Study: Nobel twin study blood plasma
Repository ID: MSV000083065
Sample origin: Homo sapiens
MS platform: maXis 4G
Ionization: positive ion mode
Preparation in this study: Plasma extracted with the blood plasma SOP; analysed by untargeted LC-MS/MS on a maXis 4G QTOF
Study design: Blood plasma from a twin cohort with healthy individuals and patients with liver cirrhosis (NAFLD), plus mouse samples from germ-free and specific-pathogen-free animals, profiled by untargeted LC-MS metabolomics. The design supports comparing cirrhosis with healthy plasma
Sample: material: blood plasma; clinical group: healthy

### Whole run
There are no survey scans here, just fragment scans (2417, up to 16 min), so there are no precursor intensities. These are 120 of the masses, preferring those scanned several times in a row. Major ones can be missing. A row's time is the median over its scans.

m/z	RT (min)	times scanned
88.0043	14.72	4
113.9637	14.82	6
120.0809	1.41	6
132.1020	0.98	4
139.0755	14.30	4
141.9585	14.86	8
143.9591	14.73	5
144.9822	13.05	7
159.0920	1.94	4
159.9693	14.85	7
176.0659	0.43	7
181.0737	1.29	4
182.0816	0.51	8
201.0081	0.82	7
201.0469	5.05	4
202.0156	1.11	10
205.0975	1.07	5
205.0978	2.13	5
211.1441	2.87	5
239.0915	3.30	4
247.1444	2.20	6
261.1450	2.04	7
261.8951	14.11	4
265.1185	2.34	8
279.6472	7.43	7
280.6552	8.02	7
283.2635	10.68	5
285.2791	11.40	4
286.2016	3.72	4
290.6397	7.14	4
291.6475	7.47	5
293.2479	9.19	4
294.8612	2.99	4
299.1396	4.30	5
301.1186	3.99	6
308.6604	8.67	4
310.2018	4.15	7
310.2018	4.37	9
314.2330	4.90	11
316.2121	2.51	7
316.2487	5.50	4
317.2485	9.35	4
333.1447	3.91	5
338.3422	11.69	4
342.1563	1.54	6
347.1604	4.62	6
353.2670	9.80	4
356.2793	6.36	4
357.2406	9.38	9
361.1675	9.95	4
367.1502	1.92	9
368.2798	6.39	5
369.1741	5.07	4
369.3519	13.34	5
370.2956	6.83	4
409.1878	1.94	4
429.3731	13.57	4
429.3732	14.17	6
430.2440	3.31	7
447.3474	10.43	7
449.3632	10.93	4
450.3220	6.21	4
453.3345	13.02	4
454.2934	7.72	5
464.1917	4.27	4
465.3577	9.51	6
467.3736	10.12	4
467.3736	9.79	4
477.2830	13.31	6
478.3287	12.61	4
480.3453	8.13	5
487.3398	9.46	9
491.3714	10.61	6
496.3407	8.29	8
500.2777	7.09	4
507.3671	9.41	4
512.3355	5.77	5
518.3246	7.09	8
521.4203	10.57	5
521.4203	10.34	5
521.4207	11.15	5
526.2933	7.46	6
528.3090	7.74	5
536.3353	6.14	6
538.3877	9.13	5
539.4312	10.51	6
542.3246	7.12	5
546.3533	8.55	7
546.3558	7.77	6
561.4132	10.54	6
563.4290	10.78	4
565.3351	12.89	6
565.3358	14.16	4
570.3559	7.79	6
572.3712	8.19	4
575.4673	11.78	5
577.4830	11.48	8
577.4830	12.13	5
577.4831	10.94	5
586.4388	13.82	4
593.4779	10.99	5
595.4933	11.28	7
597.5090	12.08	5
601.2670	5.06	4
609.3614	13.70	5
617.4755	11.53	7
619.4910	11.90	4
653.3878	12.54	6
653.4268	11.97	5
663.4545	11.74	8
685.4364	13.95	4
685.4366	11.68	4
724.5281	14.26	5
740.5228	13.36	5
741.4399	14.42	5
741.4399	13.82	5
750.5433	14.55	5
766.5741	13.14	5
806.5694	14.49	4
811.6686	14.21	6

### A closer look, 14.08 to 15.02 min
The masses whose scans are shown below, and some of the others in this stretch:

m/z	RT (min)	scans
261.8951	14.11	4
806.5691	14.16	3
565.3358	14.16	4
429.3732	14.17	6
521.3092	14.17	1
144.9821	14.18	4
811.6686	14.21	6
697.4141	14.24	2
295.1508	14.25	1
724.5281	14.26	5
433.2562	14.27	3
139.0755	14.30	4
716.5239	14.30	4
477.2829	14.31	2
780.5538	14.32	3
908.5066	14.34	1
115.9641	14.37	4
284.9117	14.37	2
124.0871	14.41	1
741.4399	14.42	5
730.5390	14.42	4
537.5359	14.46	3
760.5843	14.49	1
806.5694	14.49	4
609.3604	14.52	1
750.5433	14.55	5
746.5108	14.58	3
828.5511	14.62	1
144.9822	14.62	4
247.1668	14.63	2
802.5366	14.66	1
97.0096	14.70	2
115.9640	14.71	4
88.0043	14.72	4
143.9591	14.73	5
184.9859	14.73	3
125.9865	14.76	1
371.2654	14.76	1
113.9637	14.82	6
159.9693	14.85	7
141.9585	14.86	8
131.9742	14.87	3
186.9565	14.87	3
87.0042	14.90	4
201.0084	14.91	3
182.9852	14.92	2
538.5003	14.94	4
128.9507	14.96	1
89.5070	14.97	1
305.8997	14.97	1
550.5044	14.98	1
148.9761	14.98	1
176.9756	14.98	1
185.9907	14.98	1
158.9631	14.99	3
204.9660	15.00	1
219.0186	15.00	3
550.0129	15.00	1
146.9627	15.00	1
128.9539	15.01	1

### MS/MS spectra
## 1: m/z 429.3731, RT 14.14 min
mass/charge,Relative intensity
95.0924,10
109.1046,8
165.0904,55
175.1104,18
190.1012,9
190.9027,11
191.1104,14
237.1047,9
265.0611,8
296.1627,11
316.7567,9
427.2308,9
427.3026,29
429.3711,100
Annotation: Best ion formula, uncertain: C29H49O2+.

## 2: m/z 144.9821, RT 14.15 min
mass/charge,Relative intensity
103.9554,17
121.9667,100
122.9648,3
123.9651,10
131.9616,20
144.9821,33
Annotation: Likely inorganic or metal-containing ion.

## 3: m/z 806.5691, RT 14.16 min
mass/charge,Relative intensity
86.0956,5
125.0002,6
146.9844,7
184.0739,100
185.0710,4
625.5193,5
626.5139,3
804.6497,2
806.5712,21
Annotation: Ion C46H81NO8P+, likely [M+H]+ of C46H80NO8P; structure open. Likely class: Glycerophospholipids. This scan alone may not settle the call.
Fragment ions:
  m/z 86.0956 C5H12N+
  m/z 125.0002 C2H6O4P+
  m/z 146.9844 C4H4O4P+
  m/z 184.0739 C5H15NO4P+
  m/z 625.5193 C41H69O4+ (loss of C5H12NO4P)
  m/z 806.5712 C46H81NO8P+ (precursor)

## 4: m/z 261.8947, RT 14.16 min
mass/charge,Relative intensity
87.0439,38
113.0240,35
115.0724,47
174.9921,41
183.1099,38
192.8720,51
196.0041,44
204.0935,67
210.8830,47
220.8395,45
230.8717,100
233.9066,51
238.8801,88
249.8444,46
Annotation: No confident formula. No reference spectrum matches.

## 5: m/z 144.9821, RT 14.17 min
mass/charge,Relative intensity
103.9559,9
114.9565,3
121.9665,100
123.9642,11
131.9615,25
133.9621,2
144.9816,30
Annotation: Likely inorganic or metal-containing ion.

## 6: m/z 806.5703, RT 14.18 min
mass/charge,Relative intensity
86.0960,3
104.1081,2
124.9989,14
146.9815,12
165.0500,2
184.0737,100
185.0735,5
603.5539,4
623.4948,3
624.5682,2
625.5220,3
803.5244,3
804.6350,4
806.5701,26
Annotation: Ion C46H81NO8P+, likely [M+H]+ of C46H80NO8P; structure open. Likely class: Glycerophospholipids.
Fragment ions:
  m/z 124.9989 C2H6O4P+
  m/z 184.0737 C5H15NO4P+
  m/z 806.5701 C46H81NO8P+ (precursor)

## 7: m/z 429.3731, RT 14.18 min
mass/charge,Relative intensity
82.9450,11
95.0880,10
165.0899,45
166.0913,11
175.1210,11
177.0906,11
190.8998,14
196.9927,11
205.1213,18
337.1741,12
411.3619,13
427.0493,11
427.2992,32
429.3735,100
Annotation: Best ion formula, uncertain: C29H49O2+.

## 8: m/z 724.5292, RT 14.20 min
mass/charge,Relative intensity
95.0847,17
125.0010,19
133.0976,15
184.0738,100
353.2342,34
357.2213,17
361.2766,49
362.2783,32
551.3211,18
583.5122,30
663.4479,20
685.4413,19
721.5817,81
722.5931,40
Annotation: Composition C41H75NO7P+; not identified further. This scan alone may not settle the call.

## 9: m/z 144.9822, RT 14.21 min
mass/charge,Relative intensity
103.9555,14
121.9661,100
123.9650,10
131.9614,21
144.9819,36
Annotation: Likely inorganic or metal-containing ion.

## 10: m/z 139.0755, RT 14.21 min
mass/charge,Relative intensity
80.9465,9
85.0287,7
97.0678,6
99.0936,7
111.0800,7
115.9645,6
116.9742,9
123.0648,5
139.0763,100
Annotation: Best ion formula, uncertain: C8H11O2+.

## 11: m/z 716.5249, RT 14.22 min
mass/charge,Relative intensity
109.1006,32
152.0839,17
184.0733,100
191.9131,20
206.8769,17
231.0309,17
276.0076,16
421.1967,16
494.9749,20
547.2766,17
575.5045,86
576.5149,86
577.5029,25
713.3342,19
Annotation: Best ion formula, uncertain: C39H75NO8P+.

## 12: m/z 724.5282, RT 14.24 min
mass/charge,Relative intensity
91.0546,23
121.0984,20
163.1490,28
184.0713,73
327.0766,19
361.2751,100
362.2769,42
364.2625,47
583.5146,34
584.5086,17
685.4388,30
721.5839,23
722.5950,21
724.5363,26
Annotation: Composition C41H75NO7P+; not identified further.

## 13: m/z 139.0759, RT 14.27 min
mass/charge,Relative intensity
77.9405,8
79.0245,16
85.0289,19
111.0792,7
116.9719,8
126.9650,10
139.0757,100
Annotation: Best ion formula, uncertain: C8H11O2+. This scan alone may not settle the call.

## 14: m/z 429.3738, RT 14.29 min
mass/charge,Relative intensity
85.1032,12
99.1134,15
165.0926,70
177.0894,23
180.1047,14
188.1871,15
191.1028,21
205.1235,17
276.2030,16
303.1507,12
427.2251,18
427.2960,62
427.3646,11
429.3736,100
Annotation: Composition C29H49O2+; not identified further. This scan alone may not settle the call. Some main peaks are unassigned, so the spectrum may be mixed.

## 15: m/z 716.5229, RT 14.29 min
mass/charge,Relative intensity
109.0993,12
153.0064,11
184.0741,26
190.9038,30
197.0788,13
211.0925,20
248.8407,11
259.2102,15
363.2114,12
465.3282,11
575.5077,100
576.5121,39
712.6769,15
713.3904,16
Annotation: Composition C39H75NO8P+; not identified further.

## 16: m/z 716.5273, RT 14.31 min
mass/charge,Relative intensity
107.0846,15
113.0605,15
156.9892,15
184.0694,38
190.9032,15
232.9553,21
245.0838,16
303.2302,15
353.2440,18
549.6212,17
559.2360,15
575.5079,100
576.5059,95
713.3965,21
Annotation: Mass differences fit C2H8NO4P to 575.5079. No confident formula. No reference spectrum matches.

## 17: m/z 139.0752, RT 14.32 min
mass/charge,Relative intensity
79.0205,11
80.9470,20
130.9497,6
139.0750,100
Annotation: Best ion formula, uncertain: C8H11O2+.

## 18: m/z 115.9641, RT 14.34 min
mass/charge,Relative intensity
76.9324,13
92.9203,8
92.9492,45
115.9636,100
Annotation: Likely inorganic or metal-containing ion. This scan alone may not settle the call.

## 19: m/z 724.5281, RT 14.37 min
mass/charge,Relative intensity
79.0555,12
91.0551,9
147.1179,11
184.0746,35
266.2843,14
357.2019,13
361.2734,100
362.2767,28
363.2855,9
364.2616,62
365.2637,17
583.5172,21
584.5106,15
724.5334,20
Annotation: Ion C41H75NO7P+, likely [M+H]+ of C41H74NO7P; structure open. Likely class: Glycerophospholipids.
Fragment ions:
  m/z 91.0551 C7H7+
  m/z 266.2843 C18H36N+
  m/z 361.2734 C23H37O3+
  m/z 364.2616 C18H39NO4P+
  m/z 724.5334 C41H75NO7P+ (precursor)

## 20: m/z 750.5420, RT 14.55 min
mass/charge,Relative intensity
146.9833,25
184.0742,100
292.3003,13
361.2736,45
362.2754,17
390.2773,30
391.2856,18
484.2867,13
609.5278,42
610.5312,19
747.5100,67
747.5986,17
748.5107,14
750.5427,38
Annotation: Best ion formula, uncertain: C43H77NO7P+. Likely class: Glycerophospholipids.
Fragment ions:
  m/z 146.9833 C4H4O4P+
  m/z 184.0742 C5H15NO4P+
  m/z 292.3003 C20H38N+
  m/z 361.2736 C23H37O3+
  m/z 391.2856 C24H39O4+
  m/z 750.5427 C43H77NO7P+ (precursor)

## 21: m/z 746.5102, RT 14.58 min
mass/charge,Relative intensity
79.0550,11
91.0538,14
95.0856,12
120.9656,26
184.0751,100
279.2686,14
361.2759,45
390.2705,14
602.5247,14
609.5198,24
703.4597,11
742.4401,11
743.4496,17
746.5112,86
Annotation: Best ion formula, uncertain: C43H73NO7P+. This scan alone may not settle the call.
Fragment ions:
  m/z 79.0550 C6H7+
  m/z 91.0538 C7H7+
  m/z 95.0856 C7H11+
  m/z 184.0751 C12H10NO+
  m/z 279.2686 C19H35O+
  m/z 361.2759 C26H35N+•
  m/z 602.5247 C39H70O4+•
  m/z 703.4597 C40H66NO7P+•
  m/z 746.5112 C43H73NO7P+ (precursor)

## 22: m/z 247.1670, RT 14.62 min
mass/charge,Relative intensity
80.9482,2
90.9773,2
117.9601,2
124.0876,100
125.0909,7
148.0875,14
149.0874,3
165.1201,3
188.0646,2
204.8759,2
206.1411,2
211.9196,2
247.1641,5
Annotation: Best ion formula, uncertain: C12H19N6+. This scan alone may not settle the call.
Fragment ions:
  m/z 124.0876 C6H10N3+ (loss of C6H9N3)
  m/z 148.0875 C8H10N3+ (loss of C4H9N3)
  m/z 247.1641 C12H19N6+ (precursor)

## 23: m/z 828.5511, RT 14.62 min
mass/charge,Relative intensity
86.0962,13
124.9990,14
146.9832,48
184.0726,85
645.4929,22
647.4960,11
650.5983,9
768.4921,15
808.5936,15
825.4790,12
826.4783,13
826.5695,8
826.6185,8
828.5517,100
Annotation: Ion C48H79NO8P+, likely [M+H]+ of C48H78NO8P; structure open. Likely class: Glycerophospholipids. This scan alone may not settle the call.
Fragment ions:
  m/z 86.0962 C5H12N+
  m/z 124.9990 C2H6O4P+
  m/z 146.9832 C4H4O4P+
  m/z 184.0726 C5H15NO4P+
  m/z 645.4929 C46H63NO+•
  m/z 650.5983 C45H78O2+•
  m/z 828.5517 C48H79NO8P+ (precursor)

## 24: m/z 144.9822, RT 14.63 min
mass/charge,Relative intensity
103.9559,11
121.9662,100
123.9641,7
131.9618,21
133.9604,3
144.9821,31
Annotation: Likely inorganic or metal-containing ion.

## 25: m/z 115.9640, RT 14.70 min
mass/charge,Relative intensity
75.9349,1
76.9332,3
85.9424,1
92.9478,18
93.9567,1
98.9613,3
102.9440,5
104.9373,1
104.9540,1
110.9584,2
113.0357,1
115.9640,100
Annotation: Likely inorganic or metal-containing ion.

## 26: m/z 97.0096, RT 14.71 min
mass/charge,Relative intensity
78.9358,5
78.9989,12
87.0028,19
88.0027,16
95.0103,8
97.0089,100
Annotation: Best ion formula, uncertain: C2H3F2O2+.

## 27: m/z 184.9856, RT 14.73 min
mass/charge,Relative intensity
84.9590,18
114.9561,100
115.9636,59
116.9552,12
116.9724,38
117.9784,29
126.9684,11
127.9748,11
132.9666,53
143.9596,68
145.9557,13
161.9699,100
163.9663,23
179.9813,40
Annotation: Likely inorganic or metal-containing ion.

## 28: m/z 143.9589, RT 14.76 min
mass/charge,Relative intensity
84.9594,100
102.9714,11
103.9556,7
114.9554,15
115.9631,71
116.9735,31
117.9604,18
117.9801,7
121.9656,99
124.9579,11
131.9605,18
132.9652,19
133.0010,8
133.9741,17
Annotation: Likely inorganic or metal-containing ion.

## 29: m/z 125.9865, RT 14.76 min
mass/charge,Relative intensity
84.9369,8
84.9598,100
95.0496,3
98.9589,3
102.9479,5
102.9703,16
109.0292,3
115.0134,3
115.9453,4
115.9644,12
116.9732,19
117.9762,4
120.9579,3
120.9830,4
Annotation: Likely inorganic or metal-containing ion.

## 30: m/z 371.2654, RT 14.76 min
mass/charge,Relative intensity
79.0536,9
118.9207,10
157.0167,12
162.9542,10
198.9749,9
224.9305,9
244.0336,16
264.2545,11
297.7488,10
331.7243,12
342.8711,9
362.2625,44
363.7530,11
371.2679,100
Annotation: Small ions: 79.0536 C6H7+. No confident formula. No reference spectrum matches.

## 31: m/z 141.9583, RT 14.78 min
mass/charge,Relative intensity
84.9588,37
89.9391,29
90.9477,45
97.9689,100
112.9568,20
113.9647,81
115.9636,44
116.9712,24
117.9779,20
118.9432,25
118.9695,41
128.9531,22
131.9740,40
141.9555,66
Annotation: Likely inorganic or metal-containing ion.

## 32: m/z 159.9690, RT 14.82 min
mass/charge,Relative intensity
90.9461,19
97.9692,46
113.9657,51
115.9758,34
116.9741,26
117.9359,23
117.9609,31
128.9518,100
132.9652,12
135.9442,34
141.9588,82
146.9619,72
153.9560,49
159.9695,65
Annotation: Likely inorganic or metal-containing ion.

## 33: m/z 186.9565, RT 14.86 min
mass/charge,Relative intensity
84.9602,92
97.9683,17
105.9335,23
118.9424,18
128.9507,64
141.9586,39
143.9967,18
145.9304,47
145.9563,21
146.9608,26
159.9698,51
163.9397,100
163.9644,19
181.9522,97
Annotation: Likely inorganic or metal-containing ion.

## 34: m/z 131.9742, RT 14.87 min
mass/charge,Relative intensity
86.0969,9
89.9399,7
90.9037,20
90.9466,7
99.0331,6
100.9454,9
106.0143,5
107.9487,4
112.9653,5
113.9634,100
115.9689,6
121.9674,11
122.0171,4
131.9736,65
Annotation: Likely inorganic or metal-containing ion.

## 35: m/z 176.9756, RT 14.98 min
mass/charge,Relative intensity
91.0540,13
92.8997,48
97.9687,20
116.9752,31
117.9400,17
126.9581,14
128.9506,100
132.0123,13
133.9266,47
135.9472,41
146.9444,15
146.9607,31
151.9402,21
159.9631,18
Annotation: Likely inorganic or metal-containing ion.

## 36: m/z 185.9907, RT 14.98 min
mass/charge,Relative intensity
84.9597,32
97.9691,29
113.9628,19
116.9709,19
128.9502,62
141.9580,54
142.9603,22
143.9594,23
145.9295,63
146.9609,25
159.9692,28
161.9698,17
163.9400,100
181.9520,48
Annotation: Likely inorganic or metal-containing ion.

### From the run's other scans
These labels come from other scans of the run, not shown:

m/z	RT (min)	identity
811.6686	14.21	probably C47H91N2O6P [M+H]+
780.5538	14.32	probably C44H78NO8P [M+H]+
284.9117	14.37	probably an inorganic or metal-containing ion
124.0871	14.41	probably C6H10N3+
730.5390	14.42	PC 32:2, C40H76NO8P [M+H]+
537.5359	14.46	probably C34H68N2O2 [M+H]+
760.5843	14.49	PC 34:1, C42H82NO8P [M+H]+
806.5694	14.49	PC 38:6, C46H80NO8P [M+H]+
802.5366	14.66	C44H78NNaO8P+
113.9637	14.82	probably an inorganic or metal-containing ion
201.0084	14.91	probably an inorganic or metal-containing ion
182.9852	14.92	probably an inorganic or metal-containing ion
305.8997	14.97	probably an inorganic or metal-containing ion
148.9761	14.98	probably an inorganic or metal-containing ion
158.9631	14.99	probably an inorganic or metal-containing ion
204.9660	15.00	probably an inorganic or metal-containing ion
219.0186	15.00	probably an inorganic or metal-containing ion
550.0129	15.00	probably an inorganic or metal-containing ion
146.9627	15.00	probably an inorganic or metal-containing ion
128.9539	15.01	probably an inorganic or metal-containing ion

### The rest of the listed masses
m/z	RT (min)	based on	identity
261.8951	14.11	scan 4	unassigned
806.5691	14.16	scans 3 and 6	probably C46H80NO8P [M+H]+
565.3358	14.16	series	likely a PEG-type polymer or detergent, one of a series 44.026 Da apart in neutral mass
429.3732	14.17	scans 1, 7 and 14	tentatively C29H49O2+
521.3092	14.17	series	likely a PEG-type polymer or detergent, one of a series 44.026 Da apart in neutral mass
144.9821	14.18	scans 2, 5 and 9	probably an inorganic or metal-containing ion
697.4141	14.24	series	likely a PEG-type polymer or detergent, one of a series 44.026 Da apart in neutral mass
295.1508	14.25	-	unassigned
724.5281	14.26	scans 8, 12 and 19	probably C41H74NO7P [M+H]+
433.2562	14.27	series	likely a PEG-type polymer or detergent, one of a series 44.026 Da apart in neutral mass
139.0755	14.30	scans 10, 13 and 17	tentatively C8H11O2+
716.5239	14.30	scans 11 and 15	tentatively C39H75NO8P+
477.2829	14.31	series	likely a PEG-type polymer or detergent, one of a series 44.026 Da apart in neutral mass
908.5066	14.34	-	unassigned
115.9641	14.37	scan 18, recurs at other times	probably an inorganic or metal-containing ion (perhaps background, or a peak's tail)
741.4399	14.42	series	likely a PEG-type polymer or detergent, one of a series 44.026 Da apart in neutral mass
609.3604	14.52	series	likely a PEG-type polymer or detergent, one of a series 44.026 Da apart in neutral mass
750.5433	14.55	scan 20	tentatively C43H77NO7P+
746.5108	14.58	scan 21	tentatively C43H73NO7P+
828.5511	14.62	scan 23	probably C48H78NO8P [M+H]+
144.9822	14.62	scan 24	probably an inorganic or metal-containing ion
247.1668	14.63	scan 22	tentatively C12H19N6+
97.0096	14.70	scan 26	tentatively C2H3F2O2+
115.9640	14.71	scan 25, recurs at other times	probably an inorganic or metal-containing ion (perhaps background, or a peak's tail)
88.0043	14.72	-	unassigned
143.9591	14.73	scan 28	probably an inorganic or metal-containing ion
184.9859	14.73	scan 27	probably an inorganic or metal-containing ion
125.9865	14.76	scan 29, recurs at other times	probably an inorganic or metal-containing ion (perhaps background, or a peak's tail)
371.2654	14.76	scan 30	unassigned
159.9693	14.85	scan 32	probably an inorganic or metal-containing ion
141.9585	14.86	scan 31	probably an inorganic or metal-containing ion
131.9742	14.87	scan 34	probably an inorganic or metal-containing ion
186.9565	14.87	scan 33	probably an inorganic or metal-containing ion
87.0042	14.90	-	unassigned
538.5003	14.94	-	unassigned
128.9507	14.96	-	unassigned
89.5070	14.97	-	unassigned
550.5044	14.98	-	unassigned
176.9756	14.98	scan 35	probably an inorganic or metal-containing ion
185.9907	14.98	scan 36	probably an inorganic or metal-containing ion